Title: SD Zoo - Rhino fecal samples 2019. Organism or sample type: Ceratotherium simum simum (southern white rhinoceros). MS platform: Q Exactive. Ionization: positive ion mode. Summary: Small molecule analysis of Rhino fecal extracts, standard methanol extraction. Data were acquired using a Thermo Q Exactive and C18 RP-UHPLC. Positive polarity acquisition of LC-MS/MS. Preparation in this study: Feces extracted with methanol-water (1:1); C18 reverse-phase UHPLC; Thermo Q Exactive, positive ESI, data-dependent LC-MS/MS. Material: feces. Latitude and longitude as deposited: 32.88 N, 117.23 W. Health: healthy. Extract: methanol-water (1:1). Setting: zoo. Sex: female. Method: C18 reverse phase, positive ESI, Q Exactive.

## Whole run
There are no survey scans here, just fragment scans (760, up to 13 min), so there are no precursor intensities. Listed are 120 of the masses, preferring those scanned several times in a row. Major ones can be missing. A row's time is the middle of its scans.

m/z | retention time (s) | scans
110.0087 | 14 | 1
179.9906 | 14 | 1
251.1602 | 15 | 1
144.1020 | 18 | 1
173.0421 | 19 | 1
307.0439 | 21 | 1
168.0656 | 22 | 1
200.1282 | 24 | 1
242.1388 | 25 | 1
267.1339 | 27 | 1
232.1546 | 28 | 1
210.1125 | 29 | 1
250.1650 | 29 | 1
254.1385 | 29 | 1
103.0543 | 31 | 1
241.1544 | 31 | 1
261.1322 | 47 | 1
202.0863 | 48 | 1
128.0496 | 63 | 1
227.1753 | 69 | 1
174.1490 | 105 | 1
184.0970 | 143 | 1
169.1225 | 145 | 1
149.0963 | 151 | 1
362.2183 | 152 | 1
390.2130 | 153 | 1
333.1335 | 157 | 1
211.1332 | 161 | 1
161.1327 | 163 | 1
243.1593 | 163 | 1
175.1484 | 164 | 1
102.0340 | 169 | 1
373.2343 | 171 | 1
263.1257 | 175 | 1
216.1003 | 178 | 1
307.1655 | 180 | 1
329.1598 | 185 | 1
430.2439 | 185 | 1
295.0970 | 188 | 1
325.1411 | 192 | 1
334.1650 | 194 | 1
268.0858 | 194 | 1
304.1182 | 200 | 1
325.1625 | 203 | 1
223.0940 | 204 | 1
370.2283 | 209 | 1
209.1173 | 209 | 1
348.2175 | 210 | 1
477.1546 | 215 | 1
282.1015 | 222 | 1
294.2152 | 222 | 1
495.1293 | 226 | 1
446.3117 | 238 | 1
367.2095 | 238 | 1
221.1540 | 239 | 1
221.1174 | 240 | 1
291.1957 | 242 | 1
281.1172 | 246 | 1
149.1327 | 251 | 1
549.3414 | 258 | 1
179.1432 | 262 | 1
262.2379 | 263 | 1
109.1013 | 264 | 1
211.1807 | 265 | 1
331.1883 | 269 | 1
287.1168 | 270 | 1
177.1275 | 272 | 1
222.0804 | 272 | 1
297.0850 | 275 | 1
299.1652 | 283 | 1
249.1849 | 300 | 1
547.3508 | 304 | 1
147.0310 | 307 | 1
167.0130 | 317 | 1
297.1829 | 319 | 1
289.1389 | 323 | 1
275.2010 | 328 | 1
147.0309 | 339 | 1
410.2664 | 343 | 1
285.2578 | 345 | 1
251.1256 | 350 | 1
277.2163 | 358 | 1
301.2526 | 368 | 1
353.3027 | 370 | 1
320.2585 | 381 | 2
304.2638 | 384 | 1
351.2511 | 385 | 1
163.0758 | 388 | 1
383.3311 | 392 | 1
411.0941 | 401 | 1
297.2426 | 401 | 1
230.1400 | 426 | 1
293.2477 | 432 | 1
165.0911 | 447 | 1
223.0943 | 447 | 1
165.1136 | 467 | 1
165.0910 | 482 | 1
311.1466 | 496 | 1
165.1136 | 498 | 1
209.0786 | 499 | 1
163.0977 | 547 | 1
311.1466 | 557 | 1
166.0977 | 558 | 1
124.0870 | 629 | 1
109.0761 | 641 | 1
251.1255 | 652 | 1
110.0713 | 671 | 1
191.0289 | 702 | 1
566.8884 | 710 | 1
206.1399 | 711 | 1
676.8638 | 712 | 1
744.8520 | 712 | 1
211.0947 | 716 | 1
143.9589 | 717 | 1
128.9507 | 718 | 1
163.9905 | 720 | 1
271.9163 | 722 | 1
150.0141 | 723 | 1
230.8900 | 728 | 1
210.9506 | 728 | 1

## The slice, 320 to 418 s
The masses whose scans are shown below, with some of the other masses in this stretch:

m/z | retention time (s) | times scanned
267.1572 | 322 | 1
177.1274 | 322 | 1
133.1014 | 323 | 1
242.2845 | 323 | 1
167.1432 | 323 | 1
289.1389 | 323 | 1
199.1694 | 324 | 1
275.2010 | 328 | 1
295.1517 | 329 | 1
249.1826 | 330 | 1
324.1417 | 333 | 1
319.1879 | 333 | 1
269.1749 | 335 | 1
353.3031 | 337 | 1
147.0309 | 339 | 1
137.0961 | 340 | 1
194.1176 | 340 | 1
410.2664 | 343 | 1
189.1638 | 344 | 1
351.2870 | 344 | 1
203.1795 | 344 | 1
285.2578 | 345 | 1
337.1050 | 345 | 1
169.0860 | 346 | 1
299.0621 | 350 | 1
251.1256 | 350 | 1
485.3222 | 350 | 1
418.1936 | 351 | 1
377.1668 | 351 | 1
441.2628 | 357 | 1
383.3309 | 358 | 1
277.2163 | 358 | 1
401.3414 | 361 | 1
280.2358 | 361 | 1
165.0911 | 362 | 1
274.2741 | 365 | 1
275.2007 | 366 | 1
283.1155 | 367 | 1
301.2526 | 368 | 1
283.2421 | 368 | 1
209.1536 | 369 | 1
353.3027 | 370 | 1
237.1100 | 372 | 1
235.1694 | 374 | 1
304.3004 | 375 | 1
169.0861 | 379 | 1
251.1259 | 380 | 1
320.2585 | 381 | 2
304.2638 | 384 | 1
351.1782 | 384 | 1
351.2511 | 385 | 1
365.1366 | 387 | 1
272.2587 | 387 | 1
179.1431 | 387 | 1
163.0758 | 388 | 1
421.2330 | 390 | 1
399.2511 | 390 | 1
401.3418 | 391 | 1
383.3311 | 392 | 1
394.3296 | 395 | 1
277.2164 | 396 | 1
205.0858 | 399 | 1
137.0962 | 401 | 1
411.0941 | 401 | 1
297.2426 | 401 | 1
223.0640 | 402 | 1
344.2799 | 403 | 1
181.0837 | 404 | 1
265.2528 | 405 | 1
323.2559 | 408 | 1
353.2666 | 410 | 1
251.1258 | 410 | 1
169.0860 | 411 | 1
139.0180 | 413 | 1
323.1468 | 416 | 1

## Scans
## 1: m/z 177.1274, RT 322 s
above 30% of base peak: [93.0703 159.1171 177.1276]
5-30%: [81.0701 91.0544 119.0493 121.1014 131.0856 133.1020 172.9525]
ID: Ion formula C12H17O+; adduct and structure open.
Peak formulas, by exact mass:
  81.0701: C6H9+ (C6H8O lost)
  91.0544: C7H7+ (C5H10O lost)
  93.0703: C7H9+ (C5H8O lost)
  119.0493: C8H7O+ (C4H10 lost)
  121.1014: C9H13+ (C3H4O lost)
  131.0856: C10H11+ (C2H6O lost)
  133.1020: C10H13+ (C2H4O lost)
  159.1171: C12H15+ (H2O lost)
  177.1276: precursor

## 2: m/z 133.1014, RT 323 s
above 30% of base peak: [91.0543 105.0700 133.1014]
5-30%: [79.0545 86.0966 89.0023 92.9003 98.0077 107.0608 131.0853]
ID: Ion formula C10H13+; adduct and structure open.
Peak formulas, by exact mass:
  79.0545: C6H7+ (C4H6 lost)
  91.0543: C7H7+ (C3H6 lost)
  105.0700: C8H9+ (C2H4 lost)
  133.1014: precursor

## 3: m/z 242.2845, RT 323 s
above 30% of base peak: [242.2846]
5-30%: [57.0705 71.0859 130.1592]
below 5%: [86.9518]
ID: Ion formula C16H36N+; adduct and structure open.
Peak formulas, by exact mass:
  57.0705: C4H9+
  71.0859: C5H11+
  130.1592: C8H20N+
  242.2846: precursor

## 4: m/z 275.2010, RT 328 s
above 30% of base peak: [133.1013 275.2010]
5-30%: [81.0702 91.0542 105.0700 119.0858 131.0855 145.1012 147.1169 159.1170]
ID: Ion formula C18H27O2+; adduct and structure open.
Peak formulas, by exact mass:
  81.0702: C6H9+
  91.0542: C7H7+
  105.0700: C8H9+
  119.0858: C9H11+
  131.0855: C10H11+
  133.1013: C10H13+
  145.1012: C11H13+
  147.1169: C11H15+
  159.1170: C12H15+
  275.2010: precursor

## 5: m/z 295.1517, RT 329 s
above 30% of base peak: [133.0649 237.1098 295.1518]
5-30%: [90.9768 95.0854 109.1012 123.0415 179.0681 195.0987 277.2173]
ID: Ion formula probably C14H24NaO5+.
Peak formulas, by exact mass:
  95.0854: C7H11+
  109.1012: C8H13+
  123.0415: C5H8NaO2+
  133.0649: C9H9O+
  179.0681: C8H12NaO3+
  195.0987: C9H16NaO3+
  237.1098: C11H18NaO4+ (C3H6O lost)
  295.1518: precursor
Candidates for C14H24O5 [M+Na]+, with the chance of each:
  1,2-bis[(4S)-2,2-dimethyl-1,3-dioxolan-4-yl]but-3-en-2-ol, C=CC(O)(CC1COC(C)(C)O1)C1COC(C)(C)O1, p=6%
  C=CC(O)C1OC(C)(C)OC1C1OC(C)(C)OC1C, p=4%
  not listed, p=90%

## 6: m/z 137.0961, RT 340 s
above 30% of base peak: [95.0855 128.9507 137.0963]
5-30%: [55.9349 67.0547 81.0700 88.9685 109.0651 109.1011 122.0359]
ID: Ion formula C9H13O+; adduct and structure open.
Peak formulas, by exact mass:
  67.0547: C5H7+ (C4H6O lost)
  81.0700: C6H9+ (C3H4O lost)
  95.0855: C7H11+ (C2H2O lost)
  109.0651: C7H9O+ (C2H4 lost)
  109.1011: C8H13+ (CO lost)
  137.0963: precursor

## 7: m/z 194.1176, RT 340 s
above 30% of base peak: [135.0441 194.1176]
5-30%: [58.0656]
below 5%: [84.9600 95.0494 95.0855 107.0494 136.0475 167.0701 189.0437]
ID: Ion formula C11H16NO2+; adduct and structure open.
Peak formulas, by exact mass:
  58.0656: C3H8N+
  107.0494: C7H7O+ (C4H9NO lost)
  135.0441: C8H7O2+ (C3H9N lost)
  194.1176: precursor

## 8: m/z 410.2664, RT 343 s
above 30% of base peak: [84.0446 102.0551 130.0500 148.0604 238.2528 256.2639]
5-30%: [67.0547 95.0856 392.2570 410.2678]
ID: Tentatively the lipid LPE O-14:1 (C19H40NO6P, [M+H]+). A better scan would help confirm this.
Peak formulas, by exact mass:
  67.0547: C5H7+
  84.0446: C4H6NO+
  95.0856: C7H11+
  102.0551: C4H8NO2+
  130.0500: C5H8NO3+
  238.2528: C16H32N+
  256.2639: C16H34NO+
  392.2570: C19H39NO5P+ (H2O lost)
  410.2678: precursor

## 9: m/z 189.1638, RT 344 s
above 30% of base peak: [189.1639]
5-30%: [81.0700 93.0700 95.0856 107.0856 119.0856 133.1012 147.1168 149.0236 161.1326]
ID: Ion formula C14H21+; adduct and structure open.
Peak formulas, by exact mass:
  81.0700: C6H9+
  93.0700: C7H9+ (C7H12 lost)
  95.0856: C7H11+ (C7H10 lost)
  107.0856: C8H11+ (C6H10 lost)
  119.0856: C9H11+ (C5H10 lost)
  133.1012: C10H13+ (C4H8 lost)
  147.1168: C11H15+ (C3H6 lost)
  161.1326: C12H17+ (C2H4 lost)
  189.1639: precursor

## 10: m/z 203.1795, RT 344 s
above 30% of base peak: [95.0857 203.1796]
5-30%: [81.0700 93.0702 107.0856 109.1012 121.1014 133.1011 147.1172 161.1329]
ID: Ion formula C15H23+; adduct and structure open.
Peak formulas, by exact mass:
  81.0700: C6H9+
  93.0702: C7H9+
  95.0857: C7H11+
  107.0856: C8H11+ (C7H12 lost)
  109.1012: C8H13+ (C7H10 lost)
  121.1014: C9H13+ (C6H10 lost)
  133.1011: C10H13+ (C5H10 lost)
  147.1172: C11H15+ (C4H8 lost)
  161.1329: C12H17+ (C3H6 lost)
  203.1796: precursor

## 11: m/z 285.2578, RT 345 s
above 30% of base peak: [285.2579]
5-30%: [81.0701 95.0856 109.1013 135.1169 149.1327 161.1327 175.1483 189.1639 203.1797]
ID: Ion formula C21H33+; adduct and structure open.
Peak formulas, by exact mass:
  81.0701: C6H9+
  95.0856: C7H11+
  109.1013: C8H13+
  135.1169: C10H15+
  149.1327: C11H17+
  161.1327: C12H17+
  175.1483: C13H19+
  189.1639: C14H21+ (C7H12 lost)
  203.1797: C15H23+ (C6H10 lost)
  285.2579: precursor
Candidates, with the chance of each:
  pregnanediol, CC(O)C1CCC2C3CCC4CC(O)CCC4(C)C3CCC12C as [M+H-2H2O]+, p=41%
  5alpha-pregnene-3beta-ol, C=CC1CCC2C3CCC4CC(O)CCC4(C)C3CCC12C as [M+H-H2O]+, p=4%
  not listed, p=55%

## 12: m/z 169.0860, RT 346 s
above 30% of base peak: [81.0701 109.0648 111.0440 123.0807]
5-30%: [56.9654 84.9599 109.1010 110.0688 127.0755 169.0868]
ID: Ion C9H13O3+, likely [M+H]+ of C9H12O3; structure open.
Peak formulas, by exact mass:
  81.0701: C6H9+ (C3H4O3 lost)
  109.0648: C7H9O+ (C2H4O2 lost)
  111.0440: C6H7O2+ (C3H6O lost)
  123.0807: C8H11O+ (CH2O2 lost)
  127.0755: C7H11O2+ (C2H2O lost)
  169.0868: precursor
Candidates for C9H12O3 [M+H]+, with the chance of each:
  3-methyl-2-(3-oxobutyl)-2H-furan-5-one, CC(=O)CCC1OC(=O)C=C1C, p=18%
  3,5-dimethyl-5-(2-oxopropyl)furan-2-one, CC(=O)CC1(C)C=C(C)C(=O)O1, p=14%
  CC(=O)CCC1=C(C)COC1=O (in silico), p=7%
  CC(=O)CC1OC(=O)C(C)=C1C (in silico), p=3%
  not listed, p=58%

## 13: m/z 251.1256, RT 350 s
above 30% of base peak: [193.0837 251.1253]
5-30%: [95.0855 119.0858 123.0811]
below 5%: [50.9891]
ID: Ion formula C12H20NaO4+; adduct and structure open.
Peak formulas, by exact mass:
  95.0855: C7H11+
  119.0858: C9H11+
  123.0811: C8H11O+
  193.0837: C9H14NaO3+ (C3H6O lost)
  251.1253: precursor

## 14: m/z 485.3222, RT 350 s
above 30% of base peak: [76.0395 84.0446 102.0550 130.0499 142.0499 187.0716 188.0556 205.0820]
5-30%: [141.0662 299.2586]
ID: Ion C25H45N2O7+, likely [M+H]+ of C25H44N2O7; structure open.
Peak formulas, by exact mass:
  76.0395: C2H6NO2+
  84.0446: C4H6NO+
  102.0550: C4H8NO2+
  130.0499: C5H8NO3+
  141.0662: C6H9N2O2+
  142.0499: C6H8NO3+
  187.0716: C7H11N2O4+
  188.0556: C7H10NO5+
  205.0820: C7H13N2O5+
  299.2586: C18H35O3+

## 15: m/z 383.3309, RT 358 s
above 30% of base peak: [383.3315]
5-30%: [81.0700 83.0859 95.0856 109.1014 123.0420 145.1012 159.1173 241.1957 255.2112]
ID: Ion formula C27H43O+; adduct and structure open.
Peak formulas, by exact mass:
  81.0700: C6H9+
  83.0859: C6H11+
  95.0856: C7H11+
  109.1014: C8H13+
  145.1012: C11H13+
  159.1173: C12H15+
  241.1957: C18H25+
  255.2112: C19H27+
  383.3315: precursor

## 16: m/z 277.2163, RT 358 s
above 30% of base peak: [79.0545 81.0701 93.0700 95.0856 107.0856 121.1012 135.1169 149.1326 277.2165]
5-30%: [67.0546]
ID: Ion formula C18H29O2+; adduct and structure open.
Peak formulas, by exact mass:
  67.0546: C5H7+
  79.0545: C6H7+
  81.0701: C6H9+
  93.0700: C7H9+
  95.0856: C7H11+
  107.0856: C8H11+
  121.1012: C9H13+
  135.1169: C10H15+
  149.1326: C11H17+
  277.2165: precursor

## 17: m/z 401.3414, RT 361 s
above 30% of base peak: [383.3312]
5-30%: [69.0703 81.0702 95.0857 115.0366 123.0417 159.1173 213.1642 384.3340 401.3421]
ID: Ion formula C27H45O2+; adduct and structure open.
Peak formulas, by exact mass:
  69.0703: C5H9+
  81.0702: C6H9+
  95.0857: C7H11+
  159.1173: C12H15+
  213.1642: C16H21+
  383.3312: C27H43O+ (H2O lost)
  401.3421: precursor

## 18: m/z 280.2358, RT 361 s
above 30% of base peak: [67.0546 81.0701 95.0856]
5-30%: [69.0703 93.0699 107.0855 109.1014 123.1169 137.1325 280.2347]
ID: Ion formula probably C18H31O2+. What was isolated is the M+1 isotope of that ion.

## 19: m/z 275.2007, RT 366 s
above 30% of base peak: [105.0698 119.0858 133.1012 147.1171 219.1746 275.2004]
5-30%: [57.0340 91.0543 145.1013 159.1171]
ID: Ion formula C18H27O2+; adduct and structure open.
Peak formulas, by exact mass:
  57.0340: C3H5O+
  91.0543: C7H7+
  105.0698: C8H9+
  119.0858: C9H11+
  133.1012: C10H13+
  145.1013: C11H13+
  147.1171: C11H15+
  159.1171: C12H15+
  219.1746: C15H23O+ (C3H4O lost)
  275.2004: precursor

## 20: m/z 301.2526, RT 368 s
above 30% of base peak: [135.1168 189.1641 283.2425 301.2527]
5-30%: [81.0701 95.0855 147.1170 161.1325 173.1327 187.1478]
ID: Ion formula C21H33O+; adduct and structure open.
Peak formulas, by exact mass:
  81.0701: C6H9+
  95.0855: C7H11+
  135.1168: C10H15+
  147.1170: C11H15+
  161.1325: C12H17+
  173.1327: C13H17+
  187.1478: C14H19+
  189.1641: C14H21+
  283.2425: C21H31+ (H2O lost)
  301.2527: precursor

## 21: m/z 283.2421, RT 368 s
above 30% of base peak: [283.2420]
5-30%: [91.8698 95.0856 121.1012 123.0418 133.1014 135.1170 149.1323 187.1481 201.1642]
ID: Ion formula C21H31+; adduct and structure open.
Peak formulas, by exact mass:
  95.0856: C7H11+
  121.1012: C9H13+
  133.1014: C10H13+
  135.1170: C10H15+
  149.1323: C11H17+
  187.1481: C14H19+ (C7H12 lost)
  201.1642: C15H21+ (C6H10 lost)
  283.2420: precursor
Candidates, with the chance of each:
  C=CC1CCC2C3C(O)CC4CC(O)CCC4(C)C3CCC12C as [M+H-2H2O]+, p=19%
  3alpha-hydroxy-5alpha-pregnan-20-one, CC(=O)C1CCC2C3CCC4CC(O)CCC4(C)C3CCC12C as [M+H-2H2O]+, p=9%
  Allylestrenol, C=CCC1(O)CCC2C3CCC4=CCCCC4C3CCC21C as [M+H-H2O]+, p=6%
  not listed, p=66%

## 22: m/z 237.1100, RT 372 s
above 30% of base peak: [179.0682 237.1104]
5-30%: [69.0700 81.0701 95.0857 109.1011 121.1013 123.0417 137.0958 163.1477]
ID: Ion formula probably C11H18NaO4+.
Peak formulas, by exact mass:
  69.0700: C5H9+
  81.0701: C6H9+
  95.0857: C7H11+
  109.1011: C8H13+
  121.1013: C9H13+
  123.0417: C5H8NaO2+
  137.0958: C9H13O+
  179.0682: C8H12NaO3+ (C3H6O lost)
  237.1104: precursor
Candidates for C11H18O4 [M+Na]+, with the chance of each:
  diethyl 2-[(E)-but-2-en-2-yl]propanedioate, CC=C(C)C(C(=O)OCC)C(=O)OCC, p=13%
  dimethyl 2-hexylidenepropanedioate, CCCCCC=C(C(=O)OC)C(=O)OC, p=7%
  not listed, p=80%

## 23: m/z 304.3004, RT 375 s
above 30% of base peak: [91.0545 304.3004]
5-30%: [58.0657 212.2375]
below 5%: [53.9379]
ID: [M]+ of C21H38N: Benzododecinium, CCCCCCCCCCCC[N+](C)(C)Cc1ccccc1, or an isomer much like it. Likely class: Benzene and substituted derivatives.
Peak formulas, by exact mass:
  58.0657: C3H8N+
  91.0545: C7H7+
  212.2375: C14H30N+ (C7H8 lost)
  304.3004: precursor

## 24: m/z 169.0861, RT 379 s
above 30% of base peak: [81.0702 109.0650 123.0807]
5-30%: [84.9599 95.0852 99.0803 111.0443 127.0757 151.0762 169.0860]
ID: Ion C9H13O3+, likely [M+H]+ of C9H12O3; structure open.
Peak formulas, by exact mass:
  81.0702: C6H9+ (C3H4O3 lost)
  95.0852: C7H11+ (C2H2O3 lost)
  99.0803: C6H11O+ (C3H2O2 lost)
  109.0650: C7H9O+ (C2H4O2 lost)
  111.0443: C6H7O2+ (C3H6O lost)
  123.0807: C8H11O+ (CH2O2 lost)
  127.0757: C7H11O2+ (C2H2O lost)
  151.0762: C9H11O2+ (H2O lost)
  169.0860: precursor
Candidates for C9H12O3 [M+H]+, with the chance of each:
  3-methyl-2-(3-oxobutyl)-2H-furan-5-one, CC(=O)CCC1OC(=O)C=C1C, p=18%
  3,5-dimethyl-5-(2-oxopropyl)furan-2-one, CC(=O)CC1(C)C=C(C)C(=O)O1, p=14%
  CC(=O)CCC1=C(C)COC1=O (in silico), p=7%
  CC(=O)CC1OC(=O)C(C)=C1C (in silico), p=3%
  not listed, p=58%

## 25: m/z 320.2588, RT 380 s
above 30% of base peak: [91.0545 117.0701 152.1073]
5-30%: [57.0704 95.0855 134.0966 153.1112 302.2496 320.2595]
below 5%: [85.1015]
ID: Ion C20H34NO2+, likely [M+H]+ of C20H33NO2; structure open.
Peak formulas, by exact mass:
  57.0704: C4H9+
  85.1015: C6H13+
  91.0545: C7H7+
  95.0855: C7H11+
  117.0701: C9H9+
  134.0966: C9H12N+
  152.1073: C9H14NO+
  320.2595: precursor
Candidates for C20H33NO2 [M+H]+, with the chance of each:
  CCCCCCCCCCC(=O)NC(CO)Cc1ccccc1 (in silico), p=19%
  not listed, p=81%

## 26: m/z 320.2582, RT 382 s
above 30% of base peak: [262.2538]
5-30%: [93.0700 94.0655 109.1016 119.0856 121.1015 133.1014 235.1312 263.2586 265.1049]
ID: Ion formula C20H34NO2+; adduct and structure open.
Peak formulas, by exact mass:
  93.0700: C7H9+
  94.0655: C6H8N+
  109.1016: C8H13+
  119.0856: C9H11+
  121.1015: C9H13+
  133.1014: C10H13+
  262.2538: C18H32N+ (C2H2O2 lost)

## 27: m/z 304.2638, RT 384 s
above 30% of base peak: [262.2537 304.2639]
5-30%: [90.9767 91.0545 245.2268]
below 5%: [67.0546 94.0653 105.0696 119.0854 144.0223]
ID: Ion formula C20H34NO+; adduct and structure open.
Peak formulas, by exact mass:
  67.0546: C5H7+
  91.0545: C7H7+
  94.0653: C6H8N+
  105.0696: C8H9+
  119.0854: C9H11+
  245.2268: C18H29+ (C2H5NO lost)
  262.2537: C18H32N+ (C2H2O lost)
  304.2639: precursor

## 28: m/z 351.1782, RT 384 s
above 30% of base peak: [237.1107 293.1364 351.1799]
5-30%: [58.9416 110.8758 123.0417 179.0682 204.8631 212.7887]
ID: Ion C17H28NaO6+, likely [M+Na]+ of C17H28O6; structure open.
Peak formulas, by exact mass:
  123.0417: C5H8NaO2+
  179.0682: C8H12NaO3+
  237.1107: C11H18NaO4+
  293.1364: C14H22NaO5+ (C3H6O lost)
  351.1799: precursor
Candidates for C17H28O6 [M+Na]+, with the chance of each:
  CC(=O)OC1C2OC(C)(C)OC2CCC12OC(C)(C)OC2(C)C, p=11%
  CC(C)C=CC1(O)C(C2COC(C)(C)O2)OC2OC(C)(C)OC21, p=5%
  not listed, p=84%

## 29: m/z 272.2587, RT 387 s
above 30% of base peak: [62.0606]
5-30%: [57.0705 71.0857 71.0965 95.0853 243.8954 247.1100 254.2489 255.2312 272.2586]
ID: NAE 14:0, C16H33NO2, [M+H]+; N-acylethanolamine by its class-specific fragments. Branching and the place of the chain on the backbone are not determined.
Peak formulas, by exact mass:
  57.0705: C4H9+
  62.0606: C2H8NO+
  71.0857: C5H11+
  95.0853: C7H11+
  254.2489: C16H32NO+ (H2O lost)
  255.2312: C16H31O2+ (NH3 lost)
  272.2586: precursor

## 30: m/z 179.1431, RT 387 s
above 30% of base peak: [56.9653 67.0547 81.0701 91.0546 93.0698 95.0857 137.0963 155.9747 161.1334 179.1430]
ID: Ion formula C12H19O+; adduct and structure open.
Peak formulas, by exact mass:
  67.0547: C5H7+
  81.0701: C6H9+ (C6H10O lost)
  91.0546: C7H7+ (C5H12O lost)
  93.0698: C7H9+ (C5H10O lost)
  95.0857: C7H11+ (C5H8O lost)
  137.0963: C9H13O+ (C3H6 lost)
  161.1334: C12H17+ (H2O lost)
  179.1430: precursor

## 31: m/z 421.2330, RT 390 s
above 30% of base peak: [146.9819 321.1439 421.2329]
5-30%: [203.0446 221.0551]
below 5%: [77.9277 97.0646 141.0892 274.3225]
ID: Ion C18H39NaO7P+, likely [M+Na]+ of C18H39O7P; structure open.
Peak formulas, by exact mass:
  141.0892: C6H14NaO2+
  146.9819: C2H5NaO4P+
  203.0446: C6H13NaO4P+
  221.0551: C6H15NaO5P+
  321.1439: C12H27NaO6P+
  421.2329: precursor
Candidates for C18H39O7P [M+Na]+, with the chance of each:
  Tri(butoxyethyl)phosphate, CCCCOCCOP(=O)(OCCOCCCC)OCCOCCCC, p=17%
  not listed, p=83%

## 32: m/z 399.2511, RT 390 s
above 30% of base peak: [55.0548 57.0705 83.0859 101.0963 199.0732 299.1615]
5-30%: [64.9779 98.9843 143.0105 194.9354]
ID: Appears at about the same time as scan 31, and the two masses fit one molecule, C18H39O7P, as [M+Na]+ there and [M+H]+ here. [M+H]+ of C18H39O7P: Tri(butoxyethyl)phosphate, CCCCOCCOP(=O)(OCCOCCCC)OCCOCCCC.
Peak formulas, by exact mass:
  55.0548: C4H7+
  57.0705: C4H9+ (piece *CCCC)
  83.0859: C6H11+
  98.9843: H4O4P+
  101.0963: C6H13O+ (piece *CCOCCCC)
  143.0105: C2H8O5P+
  199.0732: C6H16O5P+
  299.1615: C12H28O6P+ (piece *OP(=O)(OCCOCCCC)OCCOCCCC)
Candidates for C18H39O7P [M+H]+, with the chance of each:
  Tri(butoxyethyl)phosphate, CCCCOCCOP(=O)(OCCOCCCC)OCCOCCCC, p=97%
  not listed, p=3%

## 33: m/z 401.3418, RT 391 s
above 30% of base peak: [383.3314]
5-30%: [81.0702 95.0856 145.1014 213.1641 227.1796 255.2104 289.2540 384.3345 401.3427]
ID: Ion formula C27H45O2+; adduct and structure open.
Peak formulas, by exact mass:
  81.0702: C6H9+
  95.0856: C7H11+
  145.1014: C11H13+
  213.1641: C16H21+
  227.1796: C17H23+
  255.2104: C19H27+
  383.3314: C27H43O+ (H2O lost)
  401.3427: precursor

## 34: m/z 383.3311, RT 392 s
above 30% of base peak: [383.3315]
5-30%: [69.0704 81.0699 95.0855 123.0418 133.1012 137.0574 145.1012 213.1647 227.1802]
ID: Ion formula C27H43O+; adduct and structure open. Likely class: Steroids and steroid derivatives.
Peak formulas, by exact mass:
  69.0704: C5H9+
  81.0699: C6H9+
  95.0855: C7H11+
  133.1012: C10H13+
  145.1012: C11H13+
  213.1647: C16H21+
  227.1802: C17H23+
  383.3315: precursor
Candidates, with the chance of each:
  C=C(C)CCCC(C)C1CCC2C3=CC=C4CC(O)CCC4(C)C3CCC21C as [M+H]+, p=5%
  cholest-5-ene-3beta,7alpha,26-triol, CC(CO)CCCC(C)C1CCC2C3C(O)C=C4CC(O)CCC4(C)C3CCC12C as [M+H-2H2O]+, p=5%
  not listed, p=90%

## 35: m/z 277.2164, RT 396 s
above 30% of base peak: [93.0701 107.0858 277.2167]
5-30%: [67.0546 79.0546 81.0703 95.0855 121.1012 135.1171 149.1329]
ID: Ion formula C18H29O2+; adduct and structure open.
Peak formulas, by exact mass:
  67.0546: C5H7+
  79.0546: C6H7+
  81.0703: C6H9+
  93.0701: C7H9+
  95.0855: C7H11+
  107.0858: C8H11+
  121.1012: C9H13+
  135.1171: C10H15+
  149.1329: C11H17+
  277.2167: precursor

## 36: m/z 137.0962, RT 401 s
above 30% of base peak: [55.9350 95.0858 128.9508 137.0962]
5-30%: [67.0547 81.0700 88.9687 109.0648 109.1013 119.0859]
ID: Ion formula C9H13O+; adduct and structure open.
Peak formulas, by exact mass:
  67.0547: C5H7+ (C4H6O lost)
  81.0700: C6H9+ (C3H4O lost)
  95.0858: C7H11+ (C2H2O lost)
  109.0648: C7H9O+ (C2H4 lost)
  109.1013: C8H13+ (CO lost)
  119.0859: C9H11+ (H2O lost)
  137.0962: precursor

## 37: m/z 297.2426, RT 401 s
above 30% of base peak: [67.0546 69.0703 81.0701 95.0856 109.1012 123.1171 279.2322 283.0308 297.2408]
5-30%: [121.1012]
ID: Tentatively the lipid FA 18:1;O2 (C18H34O4, [M+H-H2O]+).
Peak formulas, by exact mass:
  67.0546: C5H7+
  69.0703: C5H9+
  81.0701: C6H9+
  95.0856: C7H11+
  109.1012: C8H13+
  121.1012: C9H13+
  123.1171: C9H15+
  279.2322: C18H31O2+ (H2O lost)
  297.2408: precursor

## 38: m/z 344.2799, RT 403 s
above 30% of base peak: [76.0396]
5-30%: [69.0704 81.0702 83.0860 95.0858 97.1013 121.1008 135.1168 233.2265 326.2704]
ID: Ion formula C19H38NO4+; adduct and structure open.
Peak formulas, by exact mass:
  69.0704: C5H9+
  76.0396: C2H6NO2+
  81.0702: C6H9+
  83.0860: C6H11+
  95.0858: C7H11+
  97.1013: C7H13+
  121.1008: C9H13+
  135.1168: C10H15+
  233.2265: C17H29+

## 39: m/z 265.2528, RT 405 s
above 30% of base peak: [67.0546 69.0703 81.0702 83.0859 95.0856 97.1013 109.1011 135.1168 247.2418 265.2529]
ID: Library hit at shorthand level: FA 18:1 | C18H34O2 | [M+H-H2O]+.
Peak formulas, by exact mass:
  67.0546: C5H7+
  69.0703: C5H9+
  81.0702: C6H9+
  83.0859: C6H11+
  95.0856: C7H11+
  97.1013: C7H13+
  109.1011: C8H13+
  135.1168: C10H15+
  247.2418: C18H31+ (H2O lost)
  265.2529: precursor

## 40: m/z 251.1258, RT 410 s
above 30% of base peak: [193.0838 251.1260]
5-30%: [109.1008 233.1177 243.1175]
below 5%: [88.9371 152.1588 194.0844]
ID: Ion formula C12H20NaO4+; adduct and structure open.
Peak formulas, by exact mass:
  109.1008: C8H13+
  193.0838: C9H14NaO3+ (C3H6O lost)
  251.1260: precursor

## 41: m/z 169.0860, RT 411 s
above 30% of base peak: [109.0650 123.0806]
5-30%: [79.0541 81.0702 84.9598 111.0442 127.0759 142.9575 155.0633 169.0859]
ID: Ion C9H13O3+, likely [M+H]+ of C9H12O3; structure open.
Peak formulas, by exact mass:
  79.0541: C6H7+ (C3H6O3 lost)
  81.0702: C6H9+ (C3H4O3 lost)
  109.0650: C7H9O+ (C2H4O2 lost)
  111.0442: C6H7O2+ (C3H6O lost)
  123.0806: C8H11O+ (CH2O2 lost)
  127.0759: C7H11O2+ (C2H2O lost)
  169.0859: precursor
Candidates for C9H12O3 [M+H]+, with the chance of each:
  3-methyl-2-(3-oxobutyl)-2H-furan-5-one, CC(=O)CCC1OC(=O)C=C1C, p=18%
  3,5-dimethyl-5-(2-oxopropyl)furan-2-one, CC(=O)CC1(C)C=C(C)C(=O)O1, p=14%
  CC(=O)CCC1=C(C)COC1=O (in silico), p=7%
  CC(=O)CC1OC(=O)C(C)=C1C (in silico), p=3%
  not listed, p=58%

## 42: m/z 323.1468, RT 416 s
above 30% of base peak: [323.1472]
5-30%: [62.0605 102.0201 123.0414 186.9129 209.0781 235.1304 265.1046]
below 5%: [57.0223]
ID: Ion C15H24NaO6+, likely [M+Na]+ of C15H24O6; structure open.
Peak formulas, by exact mass:
  123.0414: C5H8NaO2+
  209.0781: C9H14NaO4+
  235.1304: C12H20NaO3+ (C3H4O3 lost)
  265.1046: C12H18NaO5+ (C3H6O lost)
  323.1472: precursor
Candidates for C15H24O6 [M+Na]+, with the chance of each:
  C=CCOC1C(C2COC(C)(C)O2)OC2OC(C)(C)OC21, p=6%
  C=CCC1(O)C(C2COC(C)(C)O2)OC2OC(C)(C)OC21, p=6%
  C=CC1(O)C2OC(C)(C)OC2OC1(C)C1COC(C)(C)O1, p=3%
  not listed, p=85%

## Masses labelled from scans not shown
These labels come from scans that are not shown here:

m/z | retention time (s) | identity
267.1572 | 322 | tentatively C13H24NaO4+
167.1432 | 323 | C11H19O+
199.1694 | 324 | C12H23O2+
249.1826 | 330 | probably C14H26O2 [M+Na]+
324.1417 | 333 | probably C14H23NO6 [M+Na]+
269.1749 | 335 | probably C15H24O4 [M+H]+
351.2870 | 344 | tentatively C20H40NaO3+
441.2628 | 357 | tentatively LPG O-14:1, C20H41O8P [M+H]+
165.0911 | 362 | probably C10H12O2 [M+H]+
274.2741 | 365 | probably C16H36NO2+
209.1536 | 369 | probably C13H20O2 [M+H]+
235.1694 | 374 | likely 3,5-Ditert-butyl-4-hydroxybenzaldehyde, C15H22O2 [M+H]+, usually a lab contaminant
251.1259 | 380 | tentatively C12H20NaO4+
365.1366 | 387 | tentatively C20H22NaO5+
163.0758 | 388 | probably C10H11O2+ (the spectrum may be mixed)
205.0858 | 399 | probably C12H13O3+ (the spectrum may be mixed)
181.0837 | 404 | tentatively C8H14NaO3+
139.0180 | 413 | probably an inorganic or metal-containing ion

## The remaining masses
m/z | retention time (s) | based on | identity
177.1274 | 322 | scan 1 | C12H17O+
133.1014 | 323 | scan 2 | C10H13+
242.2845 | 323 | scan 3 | C16H36N+
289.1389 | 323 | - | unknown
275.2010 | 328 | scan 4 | C18H27O2+
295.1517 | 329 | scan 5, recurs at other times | tentatively C14H24NaO5+ (perhaps background, or a peak's tail)
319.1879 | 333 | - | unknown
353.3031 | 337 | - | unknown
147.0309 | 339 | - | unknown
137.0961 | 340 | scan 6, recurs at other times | C9H13O+ (perhaps background, or a peak's tail)
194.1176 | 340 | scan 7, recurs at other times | C11H16NO2+ (perhaps background, or a peak's tail)
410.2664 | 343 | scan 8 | tentatively LPE O-14:1, C19H40NO6P [M+H]+
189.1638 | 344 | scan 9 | C14H21+
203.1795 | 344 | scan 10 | C15H23+
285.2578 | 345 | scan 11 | C21H33+
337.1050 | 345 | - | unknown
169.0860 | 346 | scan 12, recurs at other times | probably C9H12O3 [M+H]+ (perhaps background, or a peak's tail)
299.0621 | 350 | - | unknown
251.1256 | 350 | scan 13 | C12H20NaO4+
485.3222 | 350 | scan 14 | probably C25H44N2O7 [M+H]+
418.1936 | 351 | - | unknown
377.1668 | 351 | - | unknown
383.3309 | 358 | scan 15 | C27H43O+
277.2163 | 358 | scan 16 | C18H29O2+
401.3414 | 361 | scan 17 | C27H45O2+
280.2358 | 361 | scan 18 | perhaps an isotope peak of C18H31O2+
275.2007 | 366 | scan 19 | C18H27O2+
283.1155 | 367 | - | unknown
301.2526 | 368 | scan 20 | C21H33O+
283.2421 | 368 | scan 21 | C21H31+
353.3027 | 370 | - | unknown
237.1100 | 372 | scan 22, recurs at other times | tentatively C11H18NaO4+ (perhaps background, or a peak's tail)
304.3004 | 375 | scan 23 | Benzododecinium or an isomer, C21H38N [M]+, usually a lab contaminant
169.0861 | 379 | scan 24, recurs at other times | probably C9H12O3 [M+H]+ (perhaps background, or a peak's tail)
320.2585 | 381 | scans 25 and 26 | probably C20H33NO2 [M+H]+
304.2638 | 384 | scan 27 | C20H34NO+
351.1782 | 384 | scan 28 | probably C17H28O6 [M+Na]+
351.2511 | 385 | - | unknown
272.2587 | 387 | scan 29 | NAE 14:0, C16H33NO2 [M+H]+
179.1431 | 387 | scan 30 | C12H19O+
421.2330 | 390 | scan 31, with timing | probably [M+Na]+ of the molecule that gives 399.2511 (Tri(butoxyethyl)phosphate), usually a lab contaminant
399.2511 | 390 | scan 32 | Tri(butoxyethyl)phosphate, C18H39O7P [M+H]+, usually a lab contaminant
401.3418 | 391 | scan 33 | C27H45O2+
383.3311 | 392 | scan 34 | C27H43O+
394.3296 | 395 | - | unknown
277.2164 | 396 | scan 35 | C18H29O2+
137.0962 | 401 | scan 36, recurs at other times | C9H13O+ (perhaps background, or a peak's tail)
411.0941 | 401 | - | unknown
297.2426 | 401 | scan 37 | tentatively FA 18:1;O2, C18H34O4 [M+H-H2O]+
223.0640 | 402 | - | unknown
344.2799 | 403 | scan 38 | C19H38NO4+
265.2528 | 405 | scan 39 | putatively FA 18:1, C18H34O2 [M+H-H2O]+
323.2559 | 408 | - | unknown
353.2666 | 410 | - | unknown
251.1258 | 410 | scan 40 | C12H20NaO4+
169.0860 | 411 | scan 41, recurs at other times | probably C9H12O3 [M+H]+ (perhaps background, or a peak's tail)
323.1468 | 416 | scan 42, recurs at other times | probably C15H24O6 [M+Na]+ (perhaps background, or a peak's tail)

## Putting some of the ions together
- At 390 s, 2 masses probably come from one molecule, Tri(butoxyethyl)phosphate (C18H39O7P), usually a lab contaminant: 399.2511 [M+H]+ and 421.2330 [M+Na]+.